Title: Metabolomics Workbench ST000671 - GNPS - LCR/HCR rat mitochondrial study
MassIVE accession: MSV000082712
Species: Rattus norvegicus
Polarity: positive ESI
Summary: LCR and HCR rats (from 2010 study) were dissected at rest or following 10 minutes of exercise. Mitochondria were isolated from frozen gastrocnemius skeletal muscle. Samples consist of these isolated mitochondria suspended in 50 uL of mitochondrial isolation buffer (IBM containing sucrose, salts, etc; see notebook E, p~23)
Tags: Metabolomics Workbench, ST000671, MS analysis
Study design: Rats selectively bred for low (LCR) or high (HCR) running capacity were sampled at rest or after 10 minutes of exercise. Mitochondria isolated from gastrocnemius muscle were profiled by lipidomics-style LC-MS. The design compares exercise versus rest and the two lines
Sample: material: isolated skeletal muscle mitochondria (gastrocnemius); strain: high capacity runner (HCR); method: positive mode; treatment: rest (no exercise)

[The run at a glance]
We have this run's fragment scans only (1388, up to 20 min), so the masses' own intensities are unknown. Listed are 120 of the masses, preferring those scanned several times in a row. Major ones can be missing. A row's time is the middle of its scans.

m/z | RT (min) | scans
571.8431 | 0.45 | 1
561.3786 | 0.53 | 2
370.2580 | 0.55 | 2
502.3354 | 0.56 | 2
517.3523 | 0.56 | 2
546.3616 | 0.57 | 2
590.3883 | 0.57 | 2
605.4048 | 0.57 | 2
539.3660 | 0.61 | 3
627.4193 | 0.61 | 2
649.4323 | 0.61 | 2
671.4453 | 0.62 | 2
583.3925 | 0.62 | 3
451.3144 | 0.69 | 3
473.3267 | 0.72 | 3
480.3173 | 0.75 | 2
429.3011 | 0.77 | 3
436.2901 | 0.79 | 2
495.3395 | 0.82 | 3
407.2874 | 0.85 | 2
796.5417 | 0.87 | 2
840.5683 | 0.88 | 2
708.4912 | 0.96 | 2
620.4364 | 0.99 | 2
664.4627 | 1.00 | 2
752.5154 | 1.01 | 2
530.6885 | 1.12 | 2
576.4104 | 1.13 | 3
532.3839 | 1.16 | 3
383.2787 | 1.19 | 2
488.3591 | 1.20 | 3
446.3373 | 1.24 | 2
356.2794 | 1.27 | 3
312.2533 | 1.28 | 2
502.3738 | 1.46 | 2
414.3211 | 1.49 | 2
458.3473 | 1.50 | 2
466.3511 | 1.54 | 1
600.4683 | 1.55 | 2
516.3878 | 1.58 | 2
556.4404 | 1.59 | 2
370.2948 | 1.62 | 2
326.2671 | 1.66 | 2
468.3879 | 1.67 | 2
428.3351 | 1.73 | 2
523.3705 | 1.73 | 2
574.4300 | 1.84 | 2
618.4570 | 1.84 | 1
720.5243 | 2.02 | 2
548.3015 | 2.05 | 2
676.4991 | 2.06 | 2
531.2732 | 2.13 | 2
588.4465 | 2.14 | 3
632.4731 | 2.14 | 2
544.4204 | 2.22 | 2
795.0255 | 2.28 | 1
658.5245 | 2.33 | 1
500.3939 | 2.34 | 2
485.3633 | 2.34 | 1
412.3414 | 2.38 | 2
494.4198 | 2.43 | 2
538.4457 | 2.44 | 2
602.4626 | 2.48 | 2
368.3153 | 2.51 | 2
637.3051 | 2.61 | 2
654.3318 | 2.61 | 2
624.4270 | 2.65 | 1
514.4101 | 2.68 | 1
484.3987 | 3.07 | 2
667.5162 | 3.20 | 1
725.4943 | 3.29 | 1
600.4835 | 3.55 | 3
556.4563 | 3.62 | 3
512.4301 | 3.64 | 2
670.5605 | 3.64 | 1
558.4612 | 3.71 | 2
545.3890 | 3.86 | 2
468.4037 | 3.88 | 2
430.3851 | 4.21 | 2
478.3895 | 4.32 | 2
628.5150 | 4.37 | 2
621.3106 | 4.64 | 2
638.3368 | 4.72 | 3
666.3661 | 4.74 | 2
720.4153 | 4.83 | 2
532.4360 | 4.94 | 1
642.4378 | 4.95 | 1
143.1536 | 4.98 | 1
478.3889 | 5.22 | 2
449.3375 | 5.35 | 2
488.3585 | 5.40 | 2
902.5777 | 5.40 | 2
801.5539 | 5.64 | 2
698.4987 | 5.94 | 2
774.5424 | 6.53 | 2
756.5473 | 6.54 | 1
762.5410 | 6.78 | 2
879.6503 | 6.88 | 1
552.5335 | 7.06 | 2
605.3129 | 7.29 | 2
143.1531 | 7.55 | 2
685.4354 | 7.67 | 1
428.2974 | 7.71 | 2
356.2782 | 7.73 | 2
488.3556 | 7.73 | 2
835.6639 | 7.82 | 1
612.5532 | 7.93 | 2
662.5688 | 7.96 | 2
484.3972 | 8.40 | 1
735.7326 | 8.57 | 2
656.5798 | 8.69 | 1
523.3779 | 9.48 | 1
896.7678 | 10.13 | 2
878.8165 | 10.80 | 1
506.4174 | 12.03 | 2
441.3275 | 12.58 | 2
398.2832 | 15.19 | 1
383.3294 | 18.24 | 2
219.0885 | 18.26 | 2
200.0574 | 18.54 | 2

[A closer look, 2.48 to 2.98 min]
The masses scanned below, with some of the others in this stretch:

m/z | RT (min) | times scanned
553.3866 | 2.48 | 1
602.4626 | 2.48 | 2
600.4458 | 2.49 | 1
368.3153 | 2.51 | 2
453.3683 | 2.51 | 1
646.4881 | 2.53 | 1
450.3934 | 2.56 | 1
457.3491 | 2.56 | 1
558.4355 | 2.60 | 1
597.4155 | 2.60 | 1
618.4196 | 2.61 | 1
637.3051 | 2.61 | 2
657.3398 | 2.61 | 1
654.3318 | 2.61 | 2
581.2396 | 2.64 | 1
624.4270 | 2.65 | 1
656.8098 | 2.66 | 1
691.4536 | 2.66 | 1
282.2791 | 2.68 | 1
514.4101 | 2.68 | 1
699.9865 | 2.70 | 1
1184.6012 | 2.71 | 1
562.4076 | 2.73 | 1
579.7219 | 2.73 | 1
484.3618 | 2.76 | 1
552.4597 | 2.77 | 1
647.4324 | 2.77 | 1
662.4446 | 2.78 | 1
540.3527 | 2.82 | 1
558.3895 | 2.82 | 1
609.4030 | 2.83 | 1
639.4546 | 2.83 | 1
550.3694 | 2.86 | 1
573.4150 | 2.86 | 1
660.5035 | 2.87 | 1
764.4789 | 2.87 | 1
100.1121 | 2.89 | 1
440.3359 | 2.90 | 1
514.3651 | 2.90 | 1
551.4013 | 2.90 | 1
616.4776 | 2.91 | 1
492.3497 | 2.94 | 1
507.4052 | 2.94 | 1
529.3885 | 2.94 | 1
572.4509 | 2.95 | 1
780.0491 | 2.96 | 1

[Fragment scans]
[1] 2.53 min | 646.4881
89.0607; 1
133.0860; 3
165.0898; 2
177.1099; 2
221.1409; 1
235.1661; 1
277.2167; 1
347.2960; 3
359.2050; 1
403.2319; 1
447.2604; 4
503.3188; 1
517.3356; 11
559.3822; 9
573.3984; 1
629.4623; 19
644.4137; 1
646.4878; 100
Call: Likely formula C35H64O9 ([M+NH4]+, ion C35H68NO9+). Likely class: Benzene and substituted derivatives.
Peak assignments: 165.0898 C10H13O2+ | 277.2167 C18H29O2+ | 347.2960 C23H39O2+ | 359.2050 C18H31O7+ | 403.2319 C20H35O8+ | 447.2604 C22H39O9+ | 503.3188 C26H47O9+ | 517.3356 C27H49O9+ | 559.3822 C30H55O9+ loss of C5H13N | 573.3984 C31H57O9+ loss of C4H11N | 629.4623 C35H65O9+ loss of NH3 | 646.4878 C35H68NO9+ precursor

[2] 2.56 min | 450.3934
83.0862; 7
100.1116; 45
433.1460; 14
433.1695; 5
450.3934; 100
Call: Tentative composition C28H52NO3+.
Peak assignments: 83.0862 C6H11+ | 100.1116 C6H14N+ | 450.3934 C28H52NO3+ precursor

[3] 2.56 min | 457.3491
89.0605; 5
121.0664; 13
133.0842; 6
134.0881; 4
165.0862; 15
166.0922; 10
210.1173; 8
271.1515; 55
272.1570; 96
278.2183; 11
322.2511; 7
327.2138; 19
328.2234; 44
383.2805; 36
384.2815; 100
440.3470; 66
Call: Likely formula C24H50O6 ([M+Na]+, ion C24H50NaO6+). This ion alone may not settle the call.
Peak assignments: 271.1515 C12H24NaO5+ | 327.2138 C16H32NaO5+

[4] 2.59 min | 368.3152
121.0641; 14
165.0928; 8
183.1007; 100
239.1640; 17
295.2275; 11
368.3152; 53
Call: Likely formula C22H38O3 ([M+NH4]+, ion C22H42NO3+).
Peak assignments: 121.0641 C8H9O+ | 183.1007 C10H15O3+ | 239.1640 C14H23O3+ | 295.2275 C18H31O3+ loss of C4H11N | 368.3152 C22H42NO3+ precursor

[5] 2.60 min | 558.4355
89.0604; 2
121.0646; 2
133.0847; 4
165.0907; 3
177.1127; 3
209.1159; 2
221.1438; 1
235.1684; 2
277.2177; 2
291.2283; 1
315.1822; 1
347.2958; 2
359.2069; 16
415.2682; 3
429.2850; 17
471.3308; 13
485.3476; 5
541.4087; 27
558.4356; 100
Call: Likely formula C31H56O7 ([M+NH4]+, ion C31H60NO7+).
Peak assignments: 121.0646 C8H9O+ | 165.0907 C10H13O2+ | 209.1159 C12H17O3+ | 235.1684 C15H23O2+ | 277.2177 C18H29O2+ | 315.1822 C16H27O6+ | 359.2069 C18H31O7+ | 415.2682 C22H39O7+ | 429.2850 C23H41O7+ | 471.3308 C26H47O7+ loss of C5H13N | 485.3476 C27H49O7+ loss of C4H11N | 541.4087 C31H57O7+ loss of NH3 | 558.4356 C31H60NO7+ precursor

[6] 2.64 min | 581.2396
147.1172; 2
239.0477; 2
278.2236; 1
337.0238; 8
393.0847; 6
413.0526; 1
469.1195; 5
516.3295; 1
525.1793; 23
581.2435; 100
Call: Precursor loses C4H8 to 525.1793. Low-mass fragments fit 147.1172 C11H15+. Tentative formulas, best first: C25H41O15+ 0.15. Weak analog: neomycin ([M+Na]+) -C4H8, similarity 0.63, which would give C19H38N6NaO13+.

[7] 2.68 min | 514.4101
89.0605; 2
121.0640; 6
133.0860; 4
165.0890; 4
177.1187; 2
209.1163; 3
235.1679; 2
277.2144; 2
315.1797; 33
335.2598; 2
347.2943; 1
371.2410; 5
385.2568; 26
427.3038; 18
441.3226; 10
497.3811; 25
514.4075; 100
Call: Likely formula C29H52O6 ([M+NH4]+, ion C29H56NO6+).
Peak assignments: 121.0640 C8H9O+ | 209.1163 C12H17O3+ | 235.1679 C15H23O2+ | 277.2144 C18H29O2+ | 315.1797 C16H27O6+ | 371.2410 C20H35O6+ | 385.2568 C21H37O6+ | 427.3038 C24H43O6+ loss of C5H13N | 441.3226 C25H45O6+ loss of C4H11N | 497.3811 C29H53O6+ loss of NH3 | 514.4075 C29H56NO6+ precursor

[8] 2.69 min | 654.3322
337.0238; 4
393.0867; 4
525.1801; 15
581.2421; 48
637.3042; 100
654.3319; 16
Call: Tentative composition C33H54NO8P2+.
Peak assignments: 393.0867 C15H23O8P2+ | 525.1801 C25H35O8P2+ | 581.2421 C29H43O8P2+ loss of C4H11N | 637.3042 C33H51O8P2+ loss of NH3 | 654.3319 C33H54NO8P2+ precursor
Possible structures for C33H50O8P2 [M+NH4]+ (probability): CC(C)(C)c1ccc(OP2(=O)OCC3(CO2)COP(=O)(Oc2ccc(C(C)(C)C)cc2C(C)(C)C)OC3)c(C(C)(C)C)c1 0.43 | something else 0.57

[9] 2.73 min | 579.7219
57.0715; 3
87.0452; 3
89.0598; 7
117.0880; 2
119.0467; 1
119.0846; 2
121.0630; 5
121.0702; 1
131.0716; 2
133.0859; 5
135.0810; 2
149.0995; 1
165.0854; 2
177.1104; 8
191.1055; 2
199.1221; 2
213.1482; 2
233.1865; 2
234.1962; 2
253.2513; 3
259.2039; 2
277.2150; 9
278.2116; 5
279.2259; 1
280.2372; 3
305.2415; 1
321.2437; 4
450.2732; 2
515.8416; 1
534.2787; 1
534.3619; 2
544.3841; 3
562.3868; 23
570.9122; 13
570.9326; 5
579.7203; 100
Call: Low-mass fragments fit 135.0810 C9H11O+, 89.0598 C4H9O2+, 87.0452 C4H7O2+. Often a marker: 89.0598 (polyethylene glycol unit); isomers are possible.

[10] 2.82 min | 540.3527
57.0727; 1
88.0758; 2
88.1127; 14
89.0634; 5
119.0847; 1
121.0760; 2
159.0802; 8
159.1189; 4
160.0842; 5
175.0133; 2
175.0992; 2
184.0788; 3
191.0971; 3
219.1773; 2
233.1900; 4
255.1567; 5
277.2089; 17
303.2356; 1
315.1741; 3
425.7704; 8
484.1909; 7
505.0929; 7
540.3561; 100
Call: Low-mass fragments fit 88.1127 C5H14N+, 88.0758 C4H10NO+.

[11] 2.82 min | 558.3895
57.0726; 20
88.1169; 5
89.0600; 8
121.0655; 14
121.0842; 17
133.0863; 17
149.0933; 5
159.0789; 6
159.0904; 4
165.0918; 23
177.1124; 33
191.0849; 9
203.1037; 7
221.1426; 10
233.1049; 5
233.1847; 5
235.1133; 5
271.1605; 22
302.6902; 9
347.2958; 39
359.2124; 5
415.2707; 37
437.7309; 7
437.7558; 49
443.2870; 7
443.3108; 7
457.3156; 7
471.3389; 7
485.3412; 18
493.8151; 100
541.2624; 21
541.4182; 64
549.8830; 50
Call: Low-mass fragments fit 121.0655 C8H9O+, 89.0600 C4H9O2+.

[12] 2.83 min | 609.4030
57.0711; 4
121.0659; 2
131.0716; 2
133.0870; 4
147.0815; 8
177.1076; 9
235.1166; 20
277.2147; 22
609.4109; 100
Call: Low-mass fragments fit 121.0659 C8H9O+, 57.0711 C4H9+.

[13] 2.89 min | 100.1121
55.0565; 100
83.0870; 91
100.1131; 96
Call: Composition C6H14N+; not identified further.

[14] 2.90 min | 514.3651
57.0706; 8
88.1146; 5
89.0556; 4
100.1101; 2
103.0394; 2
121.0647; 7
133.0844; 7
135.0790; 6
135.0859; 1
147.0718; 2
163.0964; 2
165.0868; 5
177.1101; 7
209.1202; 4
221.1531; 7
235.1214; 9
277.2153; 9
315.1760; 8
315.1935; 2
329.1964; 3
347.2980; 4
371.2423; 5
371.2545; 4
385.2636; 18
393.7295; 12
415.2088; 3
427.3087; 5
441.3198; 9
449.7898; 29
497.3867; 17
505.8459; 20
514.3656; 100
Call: Low-mass fragments fit 103.0394 C4H7O3+, 57.0706 C4H9+.

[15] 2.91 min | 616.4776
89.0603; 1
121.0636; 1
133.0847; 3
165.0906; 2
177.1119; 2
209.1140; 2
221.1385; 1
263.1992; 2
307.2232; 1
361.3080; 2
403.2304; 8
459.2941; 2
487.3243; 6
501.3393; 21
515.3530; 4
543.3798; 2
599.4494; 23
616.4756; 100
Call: Likely formula C34H62O8 ([M+NH4]+, ion C34H66NO8+). Likely class: Benzene and substituted derivatives.
Peak assignments: 121.0636 C8H9O+ | 165.0906 C10H13O2+ | 263.1992 C17H27O2+ | 403.2304 C20H35O8+ | 459.2941 C24H43O8+ | 487.3243 C26H47O8+ | 501.3393 C27H49O8+ | 515.3530 C28H51O8+ | 599.4494 C34H63O8+ loss of NH3 | 616.4756 C34H66NO8+ precursor

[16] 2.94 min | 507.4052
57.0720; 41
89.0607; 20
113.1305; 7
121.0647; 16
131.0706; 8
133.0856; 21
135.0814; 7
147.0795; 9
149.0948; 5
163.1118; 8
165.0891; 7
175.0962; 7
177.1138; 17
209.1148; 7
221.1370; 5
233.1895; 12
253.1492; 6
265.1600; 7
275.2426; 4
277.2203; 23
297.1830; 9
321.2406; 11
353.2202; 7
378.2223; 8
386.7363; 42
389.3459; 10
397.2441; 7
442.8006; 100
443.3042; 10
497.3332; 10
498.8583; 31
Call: Low-mass fragments fit 135.0814 C9H11O+, 89.0607 C4H9O2+. Often a marker: 89.0607 (polyethylene glycol unit); isomers are possible.

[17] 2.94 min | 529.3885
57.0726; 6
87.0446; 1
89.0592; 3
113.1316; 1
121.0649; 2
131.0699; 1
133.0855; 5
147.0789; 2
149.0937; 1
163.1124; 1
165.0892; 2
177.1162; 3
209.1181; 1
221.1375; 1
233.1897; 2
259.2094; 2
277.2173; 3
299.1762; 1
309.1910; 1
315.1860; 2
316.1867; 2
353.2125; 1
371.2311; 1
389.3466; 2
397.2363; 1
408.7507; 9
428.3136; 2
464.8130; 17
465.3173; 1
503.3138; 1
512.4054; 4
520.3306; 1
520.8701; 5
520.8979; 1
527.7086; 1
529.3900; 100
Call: Low-mass fragments fit 163.1124 C11H15O+, 113.1316 C8H17+, 89.0592 C4H9O2+, 87.0446 C4H7O2+. Often a marker: 89.0592 (polyethylene glycol unit); isomers are possible.

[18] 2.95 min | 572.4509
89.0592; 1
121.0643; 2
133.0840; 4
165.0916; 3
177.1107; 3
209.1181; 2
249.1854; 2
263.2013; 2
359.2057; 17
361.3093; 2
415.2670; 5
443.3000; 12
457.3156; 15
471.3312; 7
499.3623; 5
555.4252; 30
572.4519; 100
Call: Likely formula C32H58O7 ([M+NH4]+, ion C32H62NO7+). Likely class: Benzene and substituted derivatives.
Peak assignments: 121.0643 C8H9O+ | 165.0916 C10H13O2+ | 209.1181 C12H17O3+ | 249.1854 C16H25O2+ | 263.2013 C17H27O2+ | 359.2057 C18H31O7+ | 415.2670 C22H39O7+ | 443.3000 C24H43O7+ | 457.3156 C25H45O7+ | 471.3312 C26H47O7+ | 499.3623 C28H51O7+ loss of C4H11N | 555.4252 C32H59O7+ loss of NH3 | 572.4519 C32H62NO7+ precursor
Possible structures for C32H58O7 [M+NH4]+ (probability): CCCCCCOCCOCCOCCOCCOCCOCCOc1ccc(C(C)(C)CC(C)(C)C)cc1 (in silico) 0.18 | something else 0.82

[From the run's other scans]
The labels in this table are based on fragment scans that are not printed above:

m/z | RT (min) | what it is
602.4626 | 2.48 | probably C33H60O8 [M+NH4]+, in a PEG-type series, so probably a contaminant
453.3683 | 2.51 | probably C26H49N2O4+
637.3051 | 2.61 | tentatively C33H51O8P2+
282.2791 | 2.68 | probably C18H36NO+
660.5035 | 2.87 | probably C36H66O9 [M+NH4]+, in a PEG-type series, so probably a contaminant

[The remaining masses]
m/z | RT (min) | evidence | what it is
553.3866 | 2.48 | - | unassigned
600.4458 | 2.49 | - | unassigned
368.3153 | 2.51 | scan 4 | probably C22H38O3 [M+NH4]+, in a PEG-type series, so probably a contaminant
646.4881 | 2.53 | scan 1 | probably C35H64O9 [M+NH4]+, in a PEG-type series, so probably a contaminant
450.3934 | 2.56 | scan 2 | tentatively C28H52NO3+
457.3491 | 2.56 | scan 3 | probably C24H50O6 [M+Na]+
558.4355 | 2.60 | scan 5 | probably C31H56O7 [M+NH4]+, in a PEG-type series, so probably a contaminant
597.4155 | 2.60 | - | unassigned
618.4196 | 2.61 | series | probably an ethoxylated polymer, in a series 44.026 Da apart in neutral mass
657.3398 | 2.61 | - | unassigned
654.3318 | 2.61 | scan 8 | tentatively C33H54NO8P2+
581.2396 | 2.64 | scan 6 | unassigned
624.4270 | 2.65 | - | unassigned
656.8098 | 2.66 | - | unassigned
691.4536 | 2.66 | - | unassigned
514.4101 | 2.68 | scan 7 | probably C29H52O6 [M+NH4]+, in a PEG-type series, so probably a contaminant
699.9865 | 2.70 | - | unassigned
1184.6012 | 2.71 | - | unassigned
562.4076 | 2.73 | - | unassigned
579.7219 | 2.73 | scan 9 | unassigned
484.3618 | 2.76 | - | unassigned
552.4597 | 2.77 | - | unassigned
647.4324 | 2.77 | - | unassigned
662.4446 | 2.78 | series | probably an ethoxylated polymer, in a series 44.026 Da apart in neutral mass
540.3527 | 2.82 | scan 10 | unassigned
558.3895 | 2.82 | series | probably an ethoxylated polymer, in a series 44.026 Da apart in neutral mass
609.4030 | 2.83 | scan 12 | unassigned
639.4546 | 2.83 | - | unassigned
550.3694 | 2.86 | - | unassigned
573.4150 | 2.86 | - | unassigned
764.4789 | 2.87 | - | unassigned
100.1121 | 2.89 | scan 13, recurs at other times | probably C6H14N+ (perhaps background, or a peak's tail)
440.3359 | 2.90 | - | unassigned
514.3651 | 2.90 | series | probably an ethoxylated polymer, in a series 44.026 Da apart in neutral mass
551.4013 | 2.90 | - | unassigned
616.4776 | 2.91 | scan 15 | probably C34H62O8 [M+NH4]+, in a PEG-type series, so probably a contaminant
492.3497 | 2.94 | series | probably an ethoxylated polymer, in a series 44.026 Da apart in neutral mass
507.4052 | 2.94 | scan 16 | unassigned
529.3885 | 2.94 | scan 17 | unassigned
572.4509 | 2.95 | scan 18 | probably C32H58O7 [M+NH4]+, in a PEG-type series, so probably a contaminant
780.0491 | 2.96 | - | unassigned